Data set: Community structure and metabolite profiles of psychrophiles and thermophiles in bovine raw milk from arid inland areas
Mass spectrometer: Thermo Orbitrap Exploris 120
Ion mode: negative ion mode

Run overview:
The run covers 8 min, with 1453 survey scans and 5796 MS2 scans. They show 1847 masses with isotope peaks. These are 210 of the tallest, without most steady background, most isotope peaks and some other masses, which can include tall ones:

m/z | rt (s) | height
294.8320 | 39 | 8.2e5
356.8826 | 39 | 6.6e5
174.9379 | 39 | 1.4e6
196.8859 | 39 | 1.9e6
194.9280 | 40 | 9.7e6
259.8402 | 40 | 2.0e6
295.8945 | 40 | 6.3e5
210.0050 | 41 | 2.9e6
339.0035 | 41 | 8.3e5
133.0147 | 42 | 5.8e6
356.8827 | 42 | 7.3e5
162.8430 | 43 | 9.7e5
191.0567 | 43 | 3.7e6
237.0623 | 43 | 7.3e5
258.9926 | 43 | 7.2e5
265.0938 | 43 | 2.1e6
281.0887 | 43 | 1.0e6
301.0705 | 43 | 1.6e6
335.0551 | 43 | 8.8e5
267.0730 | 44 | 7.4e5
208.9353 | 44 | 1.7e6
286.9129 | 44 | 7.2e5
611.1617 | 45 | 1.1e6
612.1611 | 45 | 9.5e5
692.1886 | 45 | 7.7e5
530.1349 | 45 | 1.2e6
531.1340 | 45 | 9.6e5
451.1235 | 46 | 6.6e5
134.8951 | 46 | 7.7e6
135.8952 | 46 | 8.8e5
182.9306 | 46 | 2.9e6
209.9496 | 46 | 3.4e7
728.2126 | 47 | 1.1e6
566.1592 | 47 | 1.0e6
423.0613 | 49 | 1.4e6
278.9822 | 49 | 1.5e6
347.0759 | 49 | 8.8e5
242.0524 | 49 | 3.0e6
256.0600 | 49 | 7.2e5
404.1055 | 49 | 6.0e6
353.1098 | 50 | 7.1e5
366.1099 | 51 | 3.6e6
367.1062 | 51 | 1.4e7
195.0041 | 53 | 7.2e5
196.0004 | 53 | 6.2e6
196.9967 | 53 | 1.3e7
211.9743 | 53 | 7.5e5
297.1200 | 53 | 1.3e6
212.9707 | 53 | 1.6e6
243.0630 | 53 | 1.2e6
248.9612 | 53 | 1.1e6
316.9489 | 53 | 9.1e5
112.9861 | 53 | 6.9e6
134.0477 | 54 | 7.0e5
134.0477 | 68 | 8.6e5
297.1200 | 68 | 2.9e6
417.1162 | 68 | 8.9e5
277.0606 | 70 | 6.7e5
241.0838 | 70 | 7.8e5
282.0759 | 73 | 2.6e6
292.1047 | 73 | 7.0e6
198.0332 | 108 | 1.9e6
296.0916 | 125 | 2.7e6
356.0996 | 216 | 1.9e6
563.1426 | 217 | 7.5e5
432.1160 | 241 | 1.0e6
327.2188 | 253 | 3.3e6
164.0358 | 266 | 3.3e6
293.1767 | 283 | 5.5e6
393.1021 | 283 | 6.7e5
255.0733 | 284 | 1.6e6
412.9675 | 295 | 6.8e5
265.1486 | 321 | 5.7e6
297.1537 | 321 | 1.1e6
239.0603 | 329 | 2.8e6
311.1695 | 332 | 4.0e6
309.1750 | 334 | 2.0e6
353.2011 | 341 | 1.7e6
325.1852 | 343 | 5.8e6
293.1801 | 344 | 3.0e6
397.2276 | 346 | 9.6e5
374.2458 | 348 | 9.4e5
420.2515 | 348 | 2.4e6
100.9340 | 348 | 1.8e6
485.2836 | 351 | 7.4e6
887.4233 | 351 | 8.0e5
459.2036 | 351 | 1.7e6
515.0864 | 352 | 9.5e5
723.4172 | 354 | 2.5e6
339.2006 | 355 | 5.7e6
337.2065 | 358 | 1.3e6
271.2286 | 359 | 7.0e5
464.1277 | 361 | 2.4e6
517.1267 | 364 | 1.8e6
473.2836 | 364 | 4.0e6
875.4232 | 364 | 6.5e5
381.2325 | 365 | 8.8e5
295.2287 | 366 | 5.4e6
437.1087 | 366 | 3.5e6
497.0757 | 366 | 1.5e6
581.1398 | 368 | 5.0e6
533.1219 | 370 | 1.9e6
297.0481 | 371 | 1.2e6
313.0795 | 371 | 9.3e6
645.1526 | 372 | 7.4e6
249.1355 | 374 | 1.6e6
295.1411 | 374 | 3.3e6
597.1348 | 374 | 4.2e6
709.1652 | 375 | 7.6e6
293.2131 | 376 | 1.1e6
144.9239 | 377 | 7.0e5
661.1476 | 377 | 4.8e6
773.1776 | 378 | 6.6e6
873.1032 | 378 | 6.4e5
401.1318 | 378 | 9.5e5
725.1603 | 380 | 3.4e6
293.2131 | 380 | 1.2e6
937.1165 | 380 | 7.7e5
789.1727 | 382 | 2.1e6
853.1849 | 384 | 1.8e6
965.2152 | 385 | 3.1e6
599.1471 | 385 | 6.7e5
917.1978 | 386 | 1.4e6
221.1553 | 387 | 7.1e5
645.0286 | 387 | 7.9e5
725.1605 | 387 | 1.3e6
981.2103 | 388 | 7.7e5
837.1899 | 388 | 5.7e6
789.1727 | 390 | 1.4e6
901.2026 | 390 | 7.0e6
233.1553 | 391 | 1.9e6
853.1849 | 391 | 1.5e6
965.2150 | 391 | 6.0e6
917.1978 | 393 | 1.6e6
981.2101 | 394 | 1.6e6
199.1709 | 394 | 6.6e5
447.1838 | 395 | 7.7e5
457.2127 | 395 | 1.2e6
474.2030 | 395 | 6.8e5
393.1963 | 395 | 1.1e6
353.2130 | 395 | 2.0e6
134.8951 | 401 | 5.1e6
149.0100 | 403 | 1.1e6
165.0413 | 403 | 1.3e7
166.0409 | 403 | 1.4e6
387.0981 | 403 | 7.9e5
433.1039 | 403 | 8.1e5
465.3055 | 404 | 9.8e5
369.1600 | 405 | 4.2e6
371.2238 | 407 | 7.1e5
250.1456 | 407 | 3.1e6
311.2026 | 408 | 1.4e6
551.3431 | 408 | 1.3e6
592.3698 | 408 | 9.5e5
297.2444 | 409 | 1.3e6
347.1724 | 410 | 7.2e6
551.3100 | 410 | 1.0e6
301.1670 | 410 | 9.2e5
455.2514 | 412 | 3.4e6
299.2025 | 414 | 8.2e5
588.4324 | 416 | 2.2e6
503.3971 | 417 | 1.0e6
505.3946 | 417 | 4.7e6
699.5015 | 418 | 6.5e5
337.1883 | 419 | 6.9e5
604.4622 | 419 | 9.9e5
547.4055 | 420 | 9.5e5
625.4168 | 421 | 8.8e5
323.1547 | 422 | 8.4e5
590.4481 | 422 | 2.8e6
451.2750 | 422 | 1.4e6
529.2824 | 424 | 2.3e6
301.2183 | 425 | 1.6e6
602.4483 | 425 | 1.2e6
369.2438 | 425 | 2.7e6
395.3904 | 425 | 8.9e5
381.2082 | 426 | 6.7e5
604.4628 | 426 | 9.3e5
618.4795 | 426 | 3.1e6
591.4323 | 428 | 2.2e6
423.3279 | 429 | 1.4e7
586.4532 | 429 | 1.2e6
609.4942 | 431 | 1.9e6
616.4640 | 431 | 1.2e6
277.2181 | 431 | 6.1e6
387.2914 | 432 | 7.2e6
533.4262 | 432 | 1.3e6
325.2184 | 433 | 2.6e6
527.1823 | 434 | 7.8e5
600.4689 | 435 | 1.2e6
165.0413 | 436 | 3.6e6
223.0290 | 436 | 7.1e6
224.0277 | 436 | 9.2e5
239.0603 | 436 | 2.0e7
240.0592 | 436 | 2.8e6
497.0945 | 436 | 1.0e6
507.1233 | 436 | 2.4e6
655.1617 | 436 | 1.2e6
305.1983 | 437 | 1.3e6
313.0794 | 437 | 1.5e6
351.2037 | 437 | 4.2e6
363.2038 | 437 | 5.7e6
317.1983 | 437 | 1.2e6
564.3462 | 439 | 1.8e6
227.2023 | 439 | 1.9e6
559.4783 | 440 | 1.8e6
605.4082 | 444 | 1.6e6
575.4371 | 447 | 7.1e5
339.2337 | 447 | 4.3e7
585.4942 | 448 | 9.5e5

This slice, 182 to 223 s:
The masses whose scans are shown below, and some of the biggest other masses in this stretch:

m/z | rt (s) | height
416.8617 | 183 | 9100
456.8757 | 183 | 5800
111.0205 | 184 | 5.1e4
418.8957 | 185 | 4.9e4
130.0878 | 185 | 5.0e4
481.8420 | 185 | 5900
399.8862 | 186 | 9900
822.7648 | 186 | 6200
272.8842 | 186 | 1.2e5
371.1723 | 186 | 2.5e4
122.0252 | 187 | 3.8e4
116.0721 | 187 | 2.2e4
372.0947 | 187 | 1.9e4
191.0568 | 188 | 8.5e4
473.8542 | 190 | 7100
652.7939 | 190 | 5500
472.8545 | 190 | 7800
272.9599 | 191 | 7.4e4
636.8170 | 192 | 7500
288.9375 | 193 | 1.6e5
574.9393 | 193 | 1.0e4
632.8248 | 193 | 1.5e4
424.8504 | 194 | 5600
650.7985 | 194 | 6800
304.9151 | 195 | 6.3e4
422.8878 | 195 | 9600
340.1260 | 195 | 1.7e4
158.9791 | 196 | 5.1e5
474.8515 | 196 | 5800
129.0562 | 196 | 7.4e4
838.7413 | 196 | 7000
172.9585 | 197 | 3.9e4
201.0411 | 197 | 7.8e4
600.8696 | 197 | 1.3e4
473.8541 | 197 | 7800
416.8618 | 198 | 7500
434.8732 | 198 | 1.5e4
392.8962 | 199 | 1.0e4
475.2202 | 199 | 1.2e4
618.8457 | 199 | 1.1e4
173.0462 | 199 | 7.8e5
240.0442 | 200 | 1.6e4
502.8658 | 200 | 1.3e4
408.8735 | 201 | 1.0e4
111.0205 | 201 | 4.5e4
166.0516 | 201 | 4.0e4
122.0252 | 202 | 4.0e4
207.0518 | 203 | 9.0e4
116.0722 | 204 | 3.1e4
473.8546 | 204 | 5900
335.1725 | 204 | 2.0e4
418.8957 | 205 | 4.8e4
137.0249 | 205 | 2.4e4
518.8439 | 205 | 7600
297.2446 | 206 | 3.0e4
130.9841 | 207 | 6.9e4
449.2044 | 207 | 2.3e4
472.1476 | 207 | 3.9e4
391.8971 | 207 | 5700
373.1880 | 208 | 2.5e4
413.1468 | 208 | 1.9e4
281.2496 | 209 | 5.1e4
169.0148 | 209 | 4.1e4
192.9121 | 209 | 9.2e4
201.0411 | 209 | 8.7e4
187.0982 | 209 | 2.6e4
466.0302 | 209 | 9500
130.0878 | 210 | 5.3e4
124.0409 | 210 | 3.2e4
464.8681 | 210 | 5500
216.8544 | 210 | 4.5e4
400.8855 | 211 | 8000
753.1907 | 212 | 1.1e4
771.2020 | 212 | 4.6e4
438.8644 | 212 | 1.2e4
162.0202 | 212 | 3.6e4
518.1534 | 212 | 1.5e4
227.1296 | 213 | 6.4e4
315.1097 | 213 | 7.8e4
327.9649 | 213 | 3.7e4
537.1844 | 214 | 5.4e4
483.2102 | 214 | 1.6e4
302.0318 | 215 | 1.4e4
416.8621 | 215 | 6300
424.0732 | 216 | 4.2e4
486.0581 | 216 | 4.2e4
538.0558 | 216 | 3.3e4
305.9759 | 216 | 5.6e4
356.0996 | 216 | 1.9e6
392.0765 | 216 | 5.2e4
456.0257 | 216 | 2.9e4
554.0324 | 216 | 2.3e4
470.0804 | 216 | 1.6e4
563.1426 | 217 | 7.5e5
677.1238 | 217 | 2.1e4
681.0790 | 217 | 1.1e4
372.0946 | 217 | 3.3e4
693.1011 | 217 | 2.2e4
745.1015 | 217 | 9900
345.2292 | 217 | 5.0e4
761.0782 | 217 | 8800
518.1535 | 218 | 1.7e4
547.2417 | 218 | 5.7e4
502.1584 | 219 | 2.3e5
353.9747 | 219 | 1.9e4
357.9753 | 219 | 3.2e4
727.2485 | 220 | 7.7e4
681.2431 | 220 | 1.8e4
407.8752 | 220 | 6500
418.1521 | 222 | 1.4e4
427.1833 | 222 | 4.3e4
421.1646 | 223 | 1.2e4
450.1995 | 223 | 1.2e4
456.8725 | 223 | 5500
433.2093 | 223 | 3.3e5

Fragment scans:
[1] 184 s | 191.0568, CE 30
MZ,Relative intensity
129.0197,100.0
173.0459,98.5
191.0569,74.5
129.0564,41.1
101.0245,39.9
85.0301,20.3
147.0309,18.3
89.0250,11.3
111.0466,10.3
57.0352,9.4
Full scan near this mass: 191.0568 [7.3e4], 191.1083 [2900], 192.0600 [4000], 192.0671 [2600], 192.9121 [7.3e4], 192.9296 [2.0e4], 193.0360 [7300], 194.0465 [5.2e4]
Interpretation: Ion formula C7H11O6-; adduct and structure open.
Peak formulas, by exact mass: 57.0352 = C3H5O- (loss of C4H6O5) | 85.0301 = C4H5O2- (loss of C3H6O4) | 89.0250 = C3H5O3- (loss of C4H6O3) | 101.0245 = C4H5O3- (loss of C3H6O3) | 129.0197 = C5H5O4- (loss of C2H6O2) | 129.0564 = C6H9O3- (loss of CH2O3) | 147.0309 = C5H7O5- (loss of C2H4O) | 173.0459 = C7H9O5- (loss of H2O) | 191.0569 = C7H11O6- (precursor)

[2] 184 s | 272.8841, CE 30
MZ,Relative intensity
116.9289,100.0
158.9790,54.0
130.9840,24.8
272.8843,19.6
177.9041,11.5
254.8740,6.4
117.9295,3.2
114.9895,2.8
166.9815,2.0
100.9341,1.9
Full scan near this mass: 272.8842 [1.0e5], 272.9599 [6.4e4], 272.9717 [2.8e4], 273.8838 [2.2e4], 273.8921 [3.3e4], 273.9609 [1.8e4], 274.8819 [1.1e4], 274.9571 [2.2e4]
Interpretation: Likely inorganic or metal-containing ion.

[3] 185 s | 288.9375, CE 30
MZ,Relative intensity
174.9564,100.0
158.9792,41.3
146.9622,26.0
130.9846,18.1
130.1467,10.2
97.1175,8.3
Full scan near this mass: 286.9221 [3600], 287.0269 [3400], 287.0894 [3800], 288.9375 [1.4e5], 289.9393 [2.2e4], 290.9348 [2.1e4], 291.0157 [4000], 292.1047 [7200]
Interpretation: Likely inorganic or metal-containing ion.

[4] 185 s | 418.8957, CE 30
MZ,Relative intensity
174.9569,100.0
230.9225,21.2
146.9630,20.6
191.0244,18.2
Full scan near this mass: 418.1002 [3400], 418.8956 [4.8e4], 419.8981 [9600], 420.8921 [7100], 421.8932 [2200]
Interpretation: Likely inorganic or metal-containing ion.

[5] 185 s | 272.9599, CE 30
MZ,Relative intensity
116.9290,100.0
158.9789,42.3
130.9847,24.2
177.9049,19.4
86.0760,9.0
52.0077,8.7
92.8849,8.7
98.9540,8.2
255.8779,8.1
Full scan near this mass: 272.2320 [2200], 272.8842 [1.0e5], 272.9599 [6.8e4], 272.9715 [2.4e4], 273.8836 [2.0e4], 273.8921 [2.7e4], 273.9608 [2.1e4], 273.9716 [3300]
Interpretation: Likely inorganic or metal-containing ion. The spectrum may be mixed.

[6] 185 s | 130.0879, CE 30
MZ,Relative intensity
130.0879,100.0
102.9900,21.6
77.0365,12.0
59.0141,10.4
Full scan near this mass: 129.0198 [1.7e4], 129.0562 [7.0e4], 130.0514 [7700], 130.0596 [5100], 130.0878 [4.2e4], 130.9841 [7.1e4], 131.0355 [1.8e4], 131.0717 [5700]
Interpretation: Ion C6H12NO2-, likely [M-H]- of C6H13NO2; structure open.

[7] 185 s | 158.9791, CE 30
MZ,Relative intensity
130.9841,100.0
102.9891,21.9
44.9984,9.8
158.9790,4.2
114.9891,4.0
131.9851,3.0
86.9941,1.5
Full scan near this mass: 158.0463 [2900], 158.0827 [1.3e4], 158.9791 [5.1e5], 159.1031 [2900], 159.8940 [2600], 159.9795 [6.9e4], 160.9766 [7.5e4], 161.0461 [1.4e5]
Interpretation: Likely magnesium adduct ion: MgC3H3O6-.

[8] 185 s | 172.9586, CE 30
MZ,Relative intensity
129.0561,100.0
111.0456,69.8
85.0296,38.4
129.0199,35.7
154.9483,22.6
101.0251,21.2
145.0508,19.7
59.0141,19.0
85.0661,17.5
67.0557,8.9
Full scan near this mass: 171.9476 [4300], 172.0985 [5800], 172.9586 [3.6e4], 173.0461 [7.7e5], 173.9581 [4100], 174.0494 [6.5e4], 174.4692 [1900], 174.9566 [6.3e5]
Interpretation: Unassigned. The spectrum may be mixed.

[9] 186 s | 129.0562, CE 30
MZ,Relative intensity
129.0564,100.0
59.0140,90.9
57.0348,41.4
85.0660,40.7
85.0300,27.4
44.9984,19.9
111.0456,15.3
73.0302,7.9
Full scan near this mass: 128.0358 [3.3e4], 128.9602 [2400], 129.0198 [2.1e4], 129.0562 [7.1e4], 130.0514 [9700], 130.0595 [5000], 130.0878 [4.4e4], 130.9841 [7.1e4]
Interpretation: Ion formula C6H9O3-; adduct and structure open.
Peak formulas, by exact mass: 44.9984 = CHO2- (loss of C5H8O) | 57.0348 = C3H5O- (loss of C3H4O2) | 59.0140 = C2H3O2- (loss of C4H6O) | 73.0302 = C3H5O2- (loss of C3H4O) | 85.0300 = C4H5O2- (loss of C2H4O) | 85.0660 = C5H9O- (loss of CO2) | 111.0456 = C6H7O2- (loss of H2O) | 129.0564 = C6H9O3- (precursor)

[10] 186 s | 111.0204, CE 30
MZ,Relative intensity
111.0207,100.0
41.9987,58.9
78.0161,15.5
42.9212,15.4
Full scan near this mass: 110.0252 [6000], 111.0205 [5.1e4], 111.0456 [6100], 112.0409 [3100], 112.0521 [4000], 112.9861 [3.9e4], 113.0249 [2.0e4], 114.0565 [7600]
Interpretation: Ion formula C4H3N2O2-; adduct and structure open.
Peak formulas, by exact mass: 41.9987 = CNO- (loss of C3H3NO) | 111.0207 = C4H3N2O2- (precursor)

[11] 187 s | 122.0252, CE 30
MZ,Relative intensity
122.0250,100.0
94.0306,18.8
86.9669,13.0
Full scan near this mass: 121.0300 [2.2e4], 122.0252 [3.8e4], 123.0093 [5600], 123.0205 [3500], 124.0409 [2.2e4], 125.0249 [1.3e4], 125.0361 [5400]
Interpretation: Ion C6H4NO2-, likely [M-H]- of C6H5NO2; structure open. This scan alone may not settle the call.
Peak formulas, by exact mass: 94.0306 = C5H4NO- (loss of CO) | 122.0250 = C6H4NO2- (precursor)
Chance of each structure for C6H5NO2 [M-H]-: 0.14 5-iminocyclohex-3-ene-1,2-dione, N=C1C=CC(=O)C(=O)C1 | 0.04 5-hydroxypyridine-2-carbaldehyde, O=Cc1ccc(O)cn1 | 0.82 other

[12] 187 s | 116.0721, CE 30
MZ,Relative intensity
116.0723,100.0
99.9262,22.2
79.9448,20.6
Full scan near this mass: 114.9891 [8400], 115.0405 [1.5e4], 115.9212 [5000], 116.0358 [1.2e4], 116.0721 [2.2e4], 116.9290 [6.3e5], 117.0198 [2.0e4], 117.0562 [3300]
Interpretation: Ion formula C5H10NO2-; adduct and structure open. This scan alone may not settle the call.

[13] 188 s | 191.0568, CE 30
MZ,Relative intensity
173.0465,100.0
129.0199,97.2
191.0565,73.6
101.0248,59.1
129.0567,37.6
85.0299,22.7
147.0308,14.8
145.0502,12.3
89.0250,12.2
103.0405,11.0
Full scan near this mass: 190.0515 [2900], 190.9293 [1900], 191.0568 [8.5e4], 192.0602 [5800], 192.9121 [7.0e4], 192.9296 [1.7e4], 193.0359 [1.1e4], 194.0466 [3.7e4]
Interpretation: Ion formula C7H11O6-; adduct and structure open.
Peak formulas, by exact mass: 85.0299 = C4H5O2- (loss of C3H6O4) | 89.0250 = C3H5O3- (loss of C4H6O3) | 101.0248 = C4H5O3- (loss of C3H6O3) | 103.0405 = C4H7O3- (loss of C3H4O3) | 129.0199 = C5H5O4- (loss of C2H6O2) | 129.0567 = C6H9O3- (loss of CH2O3) | 145.0502 = C6H9O4- (loss of CH2O2) | 147.0308 = C5H7O5- (loss of C2H4O) | 173.0465 = C7H9O5- (loss of H2O) | 191.0565 = C7H11O6- (precursor)

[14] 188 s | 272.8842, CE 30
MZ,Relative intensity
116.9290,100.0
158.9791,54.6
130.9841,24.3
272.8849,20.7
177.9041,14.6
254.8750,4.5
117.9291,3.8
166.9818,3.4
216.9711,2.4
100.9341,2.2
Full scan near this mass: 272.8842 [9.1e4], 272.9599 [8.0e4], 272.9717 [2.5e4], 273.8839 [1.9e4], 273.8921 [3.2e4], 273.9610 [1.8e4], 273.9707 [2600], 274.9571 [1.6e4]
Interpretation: Likely inorganic or metal-containing ion. The spectrum may be mixed.

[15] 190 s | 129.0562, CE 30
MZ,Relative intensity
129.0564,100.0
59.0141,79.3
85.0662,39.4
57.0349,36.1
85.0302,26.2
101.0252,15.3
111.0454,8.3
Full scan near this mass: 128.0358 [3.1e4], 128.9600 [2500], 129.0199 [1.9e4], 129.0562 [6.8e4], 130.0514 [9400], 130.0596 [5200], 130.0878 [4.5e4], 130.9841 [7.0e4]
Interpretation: Ion formula C6H9O3-; adduct and structure open.
Peak formulas, by exact mass: 57.0349 = C3H5O- (loss of C3H4O2) | 59.0141 = C2H3O2- (loss of C4H6O) | 85.0302 = C4H5O2- (loss of C2H4O) | 85.0662 = C5H9O- (loss of CO2) | 101.0252 = C4H5O3- (loss of C2H4) | 111.0454 = C6H7O2- (loss of H2O) | 129.0564 = C6H9O3- (precursor)

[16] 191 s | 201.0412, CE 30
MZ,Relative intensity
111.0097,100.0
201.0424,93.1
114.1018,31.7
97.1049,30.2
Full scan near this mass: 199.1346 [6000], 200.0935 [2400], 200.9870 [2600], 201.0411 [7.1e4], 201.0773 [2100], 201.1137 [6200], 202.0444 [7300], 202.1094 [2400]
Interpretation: Ion formula C8H9O6-; adduct and structure open.
Peak formulas, by exact mass: 111.0097 = C5H3O3- (loss of C3H6O3) | 201.0424 = C8H9O6- (precursor)
Chance of each structure for C8H10O6 [M-H]-: 0.13 Ethyl aconitate, CCOC(=O)C=C(CC(=O)O)C(=O)O | 0.04 COC(=O)C1C2OC2C(O)C2OC21O | 0.04 ethyl 5-(dioxiran-3-yl)-3,5-dioxopentanoate, CCOC(=O)CC(=O)CC(=O)C1OO1 | 0.79 other

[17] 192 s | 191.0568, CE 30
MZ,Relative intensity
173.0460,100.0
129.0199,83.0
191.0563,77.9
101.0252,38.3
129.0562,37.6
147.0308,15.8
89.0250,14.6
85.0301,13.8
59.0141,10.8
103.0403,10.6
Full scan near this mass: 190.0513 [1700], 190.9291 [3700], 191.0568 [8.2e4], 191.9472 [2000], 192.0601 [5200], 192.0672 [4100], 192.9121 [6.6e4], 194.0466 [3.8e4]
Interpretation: Ion formula C7H11O6-; adduct and structure open.
Peak formulas, by exact mass: 59.0141 = C2H3O2- (loss of C5H8O4) | 85.0301 = C4H5O2- (loss of C3H6O4) | 89.0250 = C3H5O3- (loss of C4H6O3) | 101.0252 = C4H5O3- (loss of C3H6O3) | 103.0403 = C4H7O3- (loss of C3H4O3) | 129.0199 = C5H5O4- (loss of C2H6O2) | 129.0562 = C6H9O3- (loss of CH2O3) | 147.0308 = C5H7O5- (loss of C2H4O) | 173.0460 = C7H9O5- (loss of H2O) | 191.0563 = C7H11O6- (precursor)

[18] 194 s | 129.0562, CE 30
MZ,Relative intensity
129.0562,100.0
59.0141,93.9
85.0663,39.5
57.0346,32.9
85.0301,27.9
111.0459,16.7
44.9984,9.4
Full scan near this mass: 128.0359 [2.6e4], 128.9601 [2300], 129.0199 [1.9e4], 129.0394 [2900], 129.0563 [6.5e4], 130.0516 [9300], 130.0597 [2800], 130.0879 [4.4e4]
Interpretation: Ion formula C6H9O3-; adduct and structure open.
Peak formulas, by exact mass: 44.9984 = CHO2- (loss of C5H8O) | 57.0346 = C3H5O- (loss of C3H4O2) | 59.0141 = C2H3O2- (loss of C4H6O) | 85.0301 = C4H5O2- (loss of C2H4O) | 85.0663 = C5H9O- (loss of CO2) | 111.0459 = C6H7O2- (loss of H2O) | 129.0562 = C6H9O3- (precursor)

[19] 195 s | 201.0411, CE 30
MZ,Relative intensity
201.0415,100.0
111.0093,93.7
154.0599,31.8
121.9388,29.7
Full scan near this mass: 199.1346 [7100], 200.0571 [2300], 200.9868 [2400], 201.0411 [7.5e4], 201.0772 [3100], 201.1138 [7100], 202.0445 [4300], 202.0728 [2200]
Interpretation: Ion formula C8H9O6-; adduct and structure open.
Peak formulas, by exact mass: 111.0093 = C5H3O3- (loss of C3H6O3) | 201.0415 = C8H9O6- (precursor)
Chance of each structure for C8H10O6 [M-H]-: 0.14 Ethyl aconitate, CCOC(=O)C=C(CC(=O)O)C(=O)O | 0.04 COC(=O)C1C2OC2C(O)C2OC21O | 0.82 other

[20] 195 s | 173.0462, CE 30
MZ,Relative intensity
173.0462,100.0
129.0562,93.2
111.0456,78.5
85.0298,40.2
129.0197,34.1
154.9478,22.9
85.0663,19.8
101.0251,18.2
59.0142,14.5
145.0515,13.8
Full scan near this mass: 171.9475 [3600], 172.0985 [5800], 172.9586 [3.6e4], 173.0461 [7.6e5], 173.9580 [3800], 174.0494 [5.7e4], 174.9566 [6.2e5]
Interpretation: Ion formula C7H9O5-; adduct and structure open.
Peak formulas, by exact mass: 59.0142 = C2H3O2- (loss of C5H6O3) | 85.0298 = C4H5O2- (loss of C3H4O3) | 85.0663 = C5H9O- (loss of C2O4) | 101.0251 = C4H5O3- (loss of C3H4O2) | 111.0456 = C6H7O2- (loss of CH2O3) | 129.0197 = C5H5O4- (loss of C2H4O) | 129.0562 = C6H9O3- (loss of CO2) | 145.0515 = C6H9O4- (loss of CO) | 173.0462 = C7H9O5- (precursor)

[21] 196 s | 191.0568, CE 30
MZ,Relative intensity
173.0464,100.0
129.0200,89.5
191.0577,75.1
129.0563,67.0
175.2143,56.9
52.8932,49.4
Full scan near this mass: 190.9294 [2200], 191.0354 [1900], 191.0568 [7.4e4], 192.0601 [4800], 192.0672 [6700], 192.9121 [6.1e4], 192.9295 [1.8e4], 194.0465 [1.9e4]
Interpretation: Ion formula C7H11O6-; adduct and structure open.
Peak formulas, by exact mass: 129.0200 = C5H5O4- (loss of C2H6O2) | 129.0563 = C6H9O3- (loss of CH2O3) | 173.0464 = C7H9O5- (loss of H2O) | 191.0577 = C7H11O6- (precursor)

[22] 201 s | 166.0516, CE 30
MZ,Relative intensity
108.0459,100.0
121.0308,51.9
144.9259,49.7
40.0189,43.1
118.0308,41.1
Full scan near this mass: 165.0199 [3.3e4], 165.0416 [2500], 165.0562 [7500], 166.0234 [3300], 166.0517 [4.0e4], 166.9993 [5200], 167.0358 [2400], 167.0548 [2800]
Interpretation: Ion C8H8NO3-, likely [M-H]- of C8H9NO3; structure open.
Peak formulas, by exact mass: 40.0189 = C2H2N- (loss of C6H6O3) | 108.0459 = C6H6NO- (loss of C2H2O2) | 118.0308 = C7H4NO- (loss of CH4O2) | 121.0308 = C7H5O2- (loss of CH3NO)

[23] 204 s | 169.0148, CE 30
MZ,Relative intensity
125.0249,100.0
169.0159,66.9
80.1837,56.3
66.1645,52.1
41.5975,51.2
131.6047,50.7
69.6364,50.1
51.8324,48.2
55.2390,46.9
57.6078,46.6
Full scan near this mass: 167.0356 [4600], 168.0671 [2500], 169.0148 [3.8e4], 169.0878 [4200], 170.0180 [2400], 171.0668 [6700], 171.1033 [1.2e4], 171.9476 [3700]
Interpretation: Ion formula C7H5O5-; adduct and structure open. This scan alone may not settle the call. Much of the strong signal is not assigned to this ion.

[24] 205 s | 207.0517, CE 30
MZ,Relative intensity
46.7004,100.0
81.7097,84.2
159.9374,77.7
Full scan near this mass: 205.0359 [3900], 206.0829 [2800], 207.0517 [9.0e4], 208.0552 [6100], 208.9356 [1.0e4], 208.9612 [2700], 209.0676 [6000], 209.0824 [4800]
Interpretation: Ion formula C7H11O7-; adduct and structure open. This scan alone may not settle the call. Much of the strong signal is not assigned to this ion.

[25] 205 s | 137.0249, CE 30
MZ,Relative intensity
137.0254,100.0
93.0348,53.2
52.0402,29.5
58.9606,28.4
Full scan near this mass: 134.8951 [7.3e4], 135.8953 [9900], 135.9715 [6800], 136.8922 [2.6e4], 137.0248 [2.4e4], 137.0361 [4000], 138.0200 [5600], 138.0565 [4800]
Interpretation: Ion C7H5O3-, likely [M-H]- of C7H6O3; structure open. The spectrum may be mixed.

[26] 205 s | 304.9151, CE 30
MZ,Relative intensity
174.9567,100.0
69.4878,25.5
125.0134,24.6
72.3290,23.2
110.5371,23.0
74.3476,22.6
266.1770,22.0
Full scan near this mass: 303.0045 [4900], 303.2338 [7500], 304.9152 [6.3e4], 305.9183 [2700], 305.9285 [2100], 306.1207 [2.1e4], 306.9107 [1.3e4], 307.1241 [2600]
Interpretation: Likely inorganic or metal-containing ion. This scan alone may not settle the call.

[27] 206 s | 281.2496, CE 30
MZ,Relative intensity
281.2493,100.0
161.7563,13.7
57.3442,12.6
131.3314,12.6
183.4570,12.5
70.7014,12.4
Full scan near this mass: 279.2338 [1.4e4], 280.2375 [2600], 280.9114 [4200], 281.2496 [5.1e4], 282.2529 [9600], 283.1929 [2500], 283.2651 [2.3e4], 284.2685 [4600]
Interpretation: Ion formula C18H33O2-; adduct and structure open. This scan alone may not settle the call.

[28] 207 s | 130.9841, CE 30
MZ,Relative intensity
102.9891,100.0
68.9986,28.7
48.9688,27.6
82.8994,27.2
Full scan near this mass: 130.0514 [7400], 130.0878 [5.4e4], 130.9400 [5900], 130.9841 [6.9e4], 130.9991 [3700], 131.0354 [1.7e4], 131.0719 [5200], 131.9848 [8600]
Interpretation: Likely magnesium adduct ion: MgC2H3O5-. This scan alone may not settle the call.

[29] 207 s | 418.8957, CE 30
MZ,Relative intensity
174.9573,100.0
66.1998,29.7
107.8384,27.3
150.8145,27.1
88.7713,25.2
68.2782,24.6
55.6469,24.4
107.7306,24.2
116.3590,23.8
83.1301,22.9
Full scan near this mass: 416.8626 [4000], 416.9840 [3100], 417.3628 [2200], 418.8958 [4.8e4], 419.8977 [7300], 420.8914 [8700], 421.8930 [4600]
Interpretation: Likely inorganic or metal-containing ion. This scan alone may not settle the call.

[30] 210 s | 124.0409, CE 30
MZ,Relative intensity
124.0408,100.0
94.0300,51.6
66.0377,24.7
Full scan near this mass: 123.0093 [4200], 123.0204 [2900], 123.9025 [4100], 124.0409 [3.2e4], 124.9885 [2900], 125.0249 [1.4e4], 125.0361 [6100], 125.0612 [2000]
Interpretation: Ion C6H6NO2-, likely [M-H]- of C6H7NO2; structure open. Likely class: Organooxygen compounds.
Peak formulas, by exact mass: 94.0300 = C5H4NO- (loss of CH2O) | 124.0408 = C6H6NO2- (precursor)
Chance of each structure for C6H7NO2 [M-H]-: 0.33 5-(hydroxymethyl)-1H-pyrrole-2-carbaldehyde, O=Cc1ccc(CO)[nH]1 | 0.11 4-(hydroxymethyl)-1H-pyrrole-2-carbaldehyde, O=Cc1cc(CO)c[nH]1 | 0.03 3-(hydroxymethyl)-1H-pyrrole-2-carbaldehyde, O=Cc1[nH]ccc1CO | 0.53 other

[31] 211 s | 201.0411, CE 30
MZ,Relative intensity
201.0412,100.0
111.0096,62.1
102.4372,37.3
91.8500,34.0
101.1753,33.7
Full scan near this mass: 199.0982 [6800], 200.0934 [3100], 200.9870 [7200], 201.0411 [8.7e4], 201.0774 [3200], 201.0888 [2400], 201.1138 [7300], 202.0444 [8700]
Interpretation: Ion formula C8H9O6-; adduct and structure open. This scan alone may not settle the call.

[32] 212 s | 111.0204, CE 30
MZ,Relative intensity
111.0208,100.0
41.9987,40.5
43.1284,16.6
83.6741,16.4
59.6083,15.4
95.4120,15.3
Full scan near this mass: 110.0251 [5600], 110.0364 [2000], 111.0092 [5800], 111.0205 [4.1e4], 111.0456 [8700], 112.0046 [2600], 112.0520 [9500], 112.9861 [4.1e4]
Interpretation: Ion formula C4H3N2O2-; adduct and structure open. This scan alone may not settle the call.

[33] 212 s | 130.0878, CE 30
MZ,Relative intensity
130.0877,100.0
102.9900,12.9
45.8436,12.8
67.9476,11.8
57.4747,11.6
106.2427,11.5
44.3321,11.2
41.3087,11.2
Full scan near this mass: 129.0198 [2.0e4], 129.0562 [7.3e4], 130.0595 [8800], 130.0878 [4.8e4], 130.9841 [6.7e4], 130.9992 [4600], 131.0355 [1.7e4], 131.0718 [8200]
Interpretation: Ion formula C6H12NO2-; adduct and structure open. This scan alone may not settle the call.

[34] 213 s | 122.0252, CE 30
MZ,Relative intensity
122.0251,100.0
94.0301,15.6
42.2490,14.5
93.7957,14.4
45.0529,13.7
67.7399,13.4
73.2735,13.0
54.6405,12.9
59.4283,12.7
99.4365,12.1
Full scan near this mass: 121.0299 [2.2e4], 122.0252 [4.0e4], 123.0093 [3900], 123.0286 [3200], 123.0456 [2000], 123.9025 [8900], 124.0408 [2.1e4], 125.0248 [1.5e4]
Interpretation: Ion formula C6H4NO2-; adduct and structure open. This scan alone may not settle the call. Much of the strong signal is not assigned to this ion.

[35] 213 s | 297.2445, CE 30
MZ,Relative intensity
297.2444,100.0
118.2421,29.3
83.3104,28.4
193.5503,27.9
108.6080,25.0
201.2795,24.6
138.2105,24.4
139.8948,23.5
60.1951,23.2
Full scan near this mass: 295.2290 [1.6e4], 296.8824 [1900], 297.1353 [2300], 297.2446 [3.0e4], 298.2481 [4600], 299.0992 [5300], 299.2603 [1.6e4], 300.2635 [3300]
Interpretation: Tentative composition C18H33O3-. This scan alone may not settle the call. Much of the strong signal is not assigned to this ion.

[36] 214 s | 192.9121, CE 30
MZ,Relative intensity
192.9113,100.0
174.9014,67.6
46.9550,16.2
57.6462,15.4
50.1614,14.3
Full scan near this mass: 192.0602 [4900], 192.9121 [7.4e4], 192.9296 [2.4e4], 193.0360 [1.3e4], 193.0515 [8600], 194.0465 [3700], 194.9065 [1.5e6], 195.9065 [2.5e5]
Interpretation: Likely inorganic or metal-containing ion. This scan alone may not settle the call.

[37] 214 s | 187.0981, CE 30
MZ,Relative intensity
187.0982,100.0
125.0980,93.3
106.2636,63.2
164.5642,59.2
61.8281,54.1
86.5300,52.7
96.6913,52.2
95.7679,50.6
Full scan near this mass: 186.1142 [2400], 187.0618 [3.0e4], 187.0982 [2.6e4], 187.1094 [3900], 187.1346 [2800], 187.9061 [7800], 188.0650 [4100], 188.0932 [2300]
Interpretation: Ion formula C9H15O4-; adduct and structure open. This scan alone may not settle the call. Much of the strong signal is not assigned to this ion. The spectrum may be mixed.

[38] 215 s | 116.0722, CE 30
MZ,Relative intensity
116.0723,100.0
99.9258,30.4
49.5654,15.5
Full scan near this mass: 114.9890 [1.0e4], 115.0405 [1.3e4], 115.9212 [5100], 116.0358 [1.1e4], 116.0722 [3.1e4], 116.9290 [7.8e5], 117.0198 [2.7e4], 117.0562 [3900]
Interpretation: Ion formula C5H10NO2-; adduct and structure open. This scan alone may not settle the call.

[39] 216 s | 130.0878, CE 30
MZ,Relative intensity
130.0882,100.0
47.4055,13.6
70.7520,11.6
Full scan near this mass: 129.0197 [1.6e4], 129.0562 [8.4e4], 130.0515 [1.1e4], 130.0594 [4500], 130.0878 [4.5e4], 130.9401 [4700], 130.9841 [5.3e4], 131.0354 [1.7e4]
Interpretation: Ion formula C6H12NO2-; adduct and structure open. This scan alone may not settle the call.

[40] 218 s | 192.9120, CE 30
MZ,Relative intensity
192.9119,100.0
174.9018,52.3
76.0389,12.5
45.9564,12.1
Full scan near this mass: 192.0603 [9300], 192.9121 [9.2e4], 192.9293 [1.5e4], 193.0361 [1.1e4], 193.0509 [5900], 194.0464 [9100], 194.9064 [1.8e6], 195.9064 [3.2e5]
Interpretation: Likely inorganic or metal-containing ion. This scan alone may not settle the call.

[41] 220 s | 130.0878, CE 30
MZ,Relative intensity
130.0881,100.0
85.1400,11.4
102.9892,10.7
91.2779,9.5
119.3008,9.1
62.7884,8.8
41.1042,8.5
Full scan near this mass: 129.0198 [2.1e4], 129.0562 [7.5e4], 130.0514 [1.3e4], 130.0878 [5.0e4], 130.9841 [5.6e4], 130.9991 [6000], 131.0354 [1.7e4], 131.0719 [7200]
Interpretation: Ion formula C6H12NO2-; adduct and structure open. This scan alone may not settle the call.

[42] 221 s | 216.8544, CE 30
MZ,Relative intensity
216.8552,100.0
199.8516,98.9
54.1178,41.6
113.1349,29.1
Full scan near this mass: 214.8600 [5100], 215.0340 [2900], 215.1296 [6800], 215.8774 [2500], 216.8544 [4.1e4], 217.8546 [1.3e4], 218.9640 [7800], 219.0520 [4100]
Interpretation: Likely inorganic or metal-containing ion. This scan alone may not settle the call.

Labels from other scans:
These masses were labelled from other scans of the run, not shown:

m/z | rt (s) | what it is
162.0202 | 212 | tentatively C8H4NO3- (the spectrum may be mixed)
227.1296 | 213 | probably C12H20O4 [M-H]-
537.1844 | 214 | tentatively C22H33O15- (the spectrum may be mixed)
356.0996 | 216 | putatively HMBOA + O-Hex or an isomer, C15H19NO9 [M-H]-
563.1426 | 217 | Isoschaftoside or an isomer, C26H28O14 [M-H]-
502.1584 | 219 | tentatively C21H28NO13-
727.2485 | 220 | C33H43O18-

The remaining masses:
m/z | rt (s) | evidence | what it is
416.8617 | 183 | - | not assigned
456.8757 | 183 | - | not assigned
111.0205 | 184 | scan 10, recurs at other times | C4H3N2O2- (perhaps background, or a peak's tail)
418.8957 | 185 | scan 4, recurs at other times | probably an inorganic or metal-containing ion (perhaps background, or a peak's tail)
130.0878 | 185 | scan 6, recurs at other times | probably C6H13NO2 [M-H]- (perhaps background, or a peak's tail)
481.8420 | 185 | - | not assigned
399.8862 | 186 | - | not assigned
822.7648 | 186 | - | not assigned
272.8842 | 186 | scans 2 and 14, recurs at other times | probably an inorganic or metal-containing ion (perhaps background, or a peak's tail)
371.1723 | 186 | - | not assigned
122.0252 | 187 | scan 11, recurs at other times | probably C6H5NO2 [M-H]- (perhaps background, or a peak's tail)
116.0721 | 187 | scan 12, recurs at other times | probably C5H10NO2- (perhaps background, or a peak's tail)
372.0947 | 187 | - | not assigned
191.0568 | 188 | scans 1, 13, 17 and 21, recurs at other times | C7H11O6- (perhaps background, or a peak's tail)
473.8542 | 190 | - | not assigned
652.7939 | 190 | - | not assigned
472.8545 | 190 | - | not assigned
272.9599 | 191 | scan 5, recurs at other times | probably an inorganic or metal-containing ion (perhaps background, or a peak's tail)
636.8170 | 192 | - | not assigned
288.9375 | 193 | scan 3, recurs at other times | probably an inorganic or metal-containing ion (perhaps background, or a peak's tail)
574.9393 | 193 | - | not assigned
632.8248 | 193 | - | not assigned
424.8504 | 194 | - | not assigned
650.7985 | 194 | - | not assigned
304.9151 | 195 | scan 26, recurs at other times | probably an inorganic or metal-containing ion (perhaps background, or a peak's tail)
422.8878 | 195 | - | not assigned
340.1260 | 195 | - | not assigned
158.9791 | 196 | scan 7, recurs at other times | probably a magnesium adduct ion (perhaps background, or a peak's tail)
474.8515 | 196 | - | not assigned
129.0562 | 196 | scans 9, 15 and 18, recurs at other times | C6H9O3- (perhaps background, or a peak's tail)
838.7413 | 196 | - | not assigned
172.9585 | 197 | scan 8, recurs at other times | not assigned (perhaps background, or a peak's tail)
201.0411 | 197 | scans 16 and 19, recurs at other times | C8H9O6- (perhaps background, or a peak's tail)
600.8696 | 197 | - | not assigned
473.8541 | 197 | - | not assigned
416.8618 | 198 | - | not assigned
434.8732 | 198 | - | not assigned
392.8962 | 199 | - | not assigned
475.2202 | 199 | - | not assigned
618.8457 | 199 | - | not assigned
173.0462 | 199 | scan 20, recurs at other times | C7H9O5- (perhaps background, or a peak's tail)
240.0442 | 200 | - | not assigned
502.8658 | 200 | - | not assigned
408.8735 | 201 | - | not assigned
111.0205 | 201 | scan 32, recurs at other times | probably C4H3N2O2- (perhaps background, or a peak's tail)
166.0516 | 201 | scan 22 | probably C8H9NO3 [M-H]-
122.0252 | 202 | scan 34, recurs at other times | probably C6H4NO2- (the spectrum may be mixed) (perhaps background, or a peak's tail)
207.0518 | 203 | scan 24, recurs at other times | probably C7H11O7- (the spectrum may be mixed) (perhaps background, or a peak's tail)
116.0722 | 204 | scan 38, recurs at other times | probably C5H10NO2- (perhaps background, or a peak's tail)
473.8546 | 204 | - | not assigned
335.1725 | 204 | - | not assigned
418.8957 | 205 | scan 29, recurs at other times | probably an inorganic or metal-containing ion (perhaps background, or a peak's tail)
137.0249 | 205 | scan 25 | probably C7H6O3 [M-H]- (the spectrum may be mixed)
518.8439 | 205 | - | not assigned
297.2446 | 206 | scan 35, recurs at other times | tentatively C18H33O3- (the spectrum may be mixed) (perhaps background, or a peak's tail)
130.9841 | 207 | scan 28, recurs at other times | probably a magnesium adduct ion (perhaps background, or a peak's tail)
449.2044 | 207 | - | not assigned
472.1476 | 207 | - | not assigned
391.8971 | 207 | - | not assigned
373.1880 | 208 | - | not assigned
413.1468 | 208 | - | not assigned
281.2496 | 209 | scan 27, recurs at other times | probably C18H33O2- (perhaps background, or a peak's tail)
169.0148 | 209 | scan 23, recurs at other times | probably C7H5O5- (the spectrum may be mixed) (perhaps background, or a peak's tail)
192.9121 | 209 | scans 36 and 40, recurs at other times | probably an inorganic or metal-containing ion (perhaps background, or a peak's tail)
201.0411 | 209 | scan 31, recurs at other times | probably C8H9O6- (perhaps background, or a peak's tail)
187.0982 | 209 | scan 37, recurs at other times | probably C9H15O4- (the spectrum may be mixed) (perhaps background, or a peak's tail)
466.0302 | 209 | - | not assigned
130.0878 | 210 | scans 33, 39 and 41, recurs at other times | probably C6H12NO2- (perhaps background, or a peak's tail)
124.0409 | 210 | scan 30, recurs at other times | probably C6H7NO2 [M-H]- (perhaps background, or a peak's tail)
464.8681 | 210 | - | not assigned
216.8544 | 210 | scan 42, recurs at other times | probably an inorganic or metal-containing ion (perhaps background, or a peak's tail)
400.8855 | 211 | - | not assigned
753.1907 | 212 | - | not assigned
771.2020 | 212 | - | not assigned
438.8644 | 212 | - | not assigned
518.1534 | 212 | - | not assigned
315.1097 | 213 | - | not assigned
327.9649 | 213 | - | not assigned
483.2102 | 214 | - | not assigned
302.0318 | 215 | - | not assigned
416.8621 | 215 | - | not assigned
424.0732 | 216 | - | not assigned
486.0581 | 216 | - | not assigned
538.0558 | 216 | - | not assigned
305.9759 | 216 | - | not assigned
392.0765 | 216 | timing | probably [M+Cl]- of the molecule that gives 356.0996 (putatively HMBOA + O-Hex or an isomer)
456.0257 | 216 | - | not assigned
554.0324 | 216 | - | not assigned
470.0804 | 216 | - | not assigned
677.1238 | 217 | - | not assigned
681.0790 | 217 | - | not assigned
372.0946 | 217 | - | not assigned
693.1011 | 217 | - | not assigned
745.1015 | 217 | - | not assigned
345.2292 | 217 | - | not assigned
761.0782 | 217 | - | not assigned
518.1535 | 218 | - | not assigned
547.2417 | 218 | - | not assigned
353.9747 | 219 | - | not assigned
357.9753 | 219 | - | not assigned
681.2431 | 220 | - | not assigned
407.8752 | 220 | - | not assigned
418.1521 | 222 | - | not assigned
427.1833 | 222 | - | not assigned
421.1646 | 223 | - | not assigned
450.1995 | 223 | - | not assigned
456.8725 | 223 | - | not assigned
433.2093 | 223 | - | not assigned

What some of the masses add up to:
- At 216 s, 2 masses probably come from one molecule, putatively HMBOA + O-Hex or an isomer (C15H19NO9): 356.0996 [M-H]- and 392.0765 [M+Cl]-.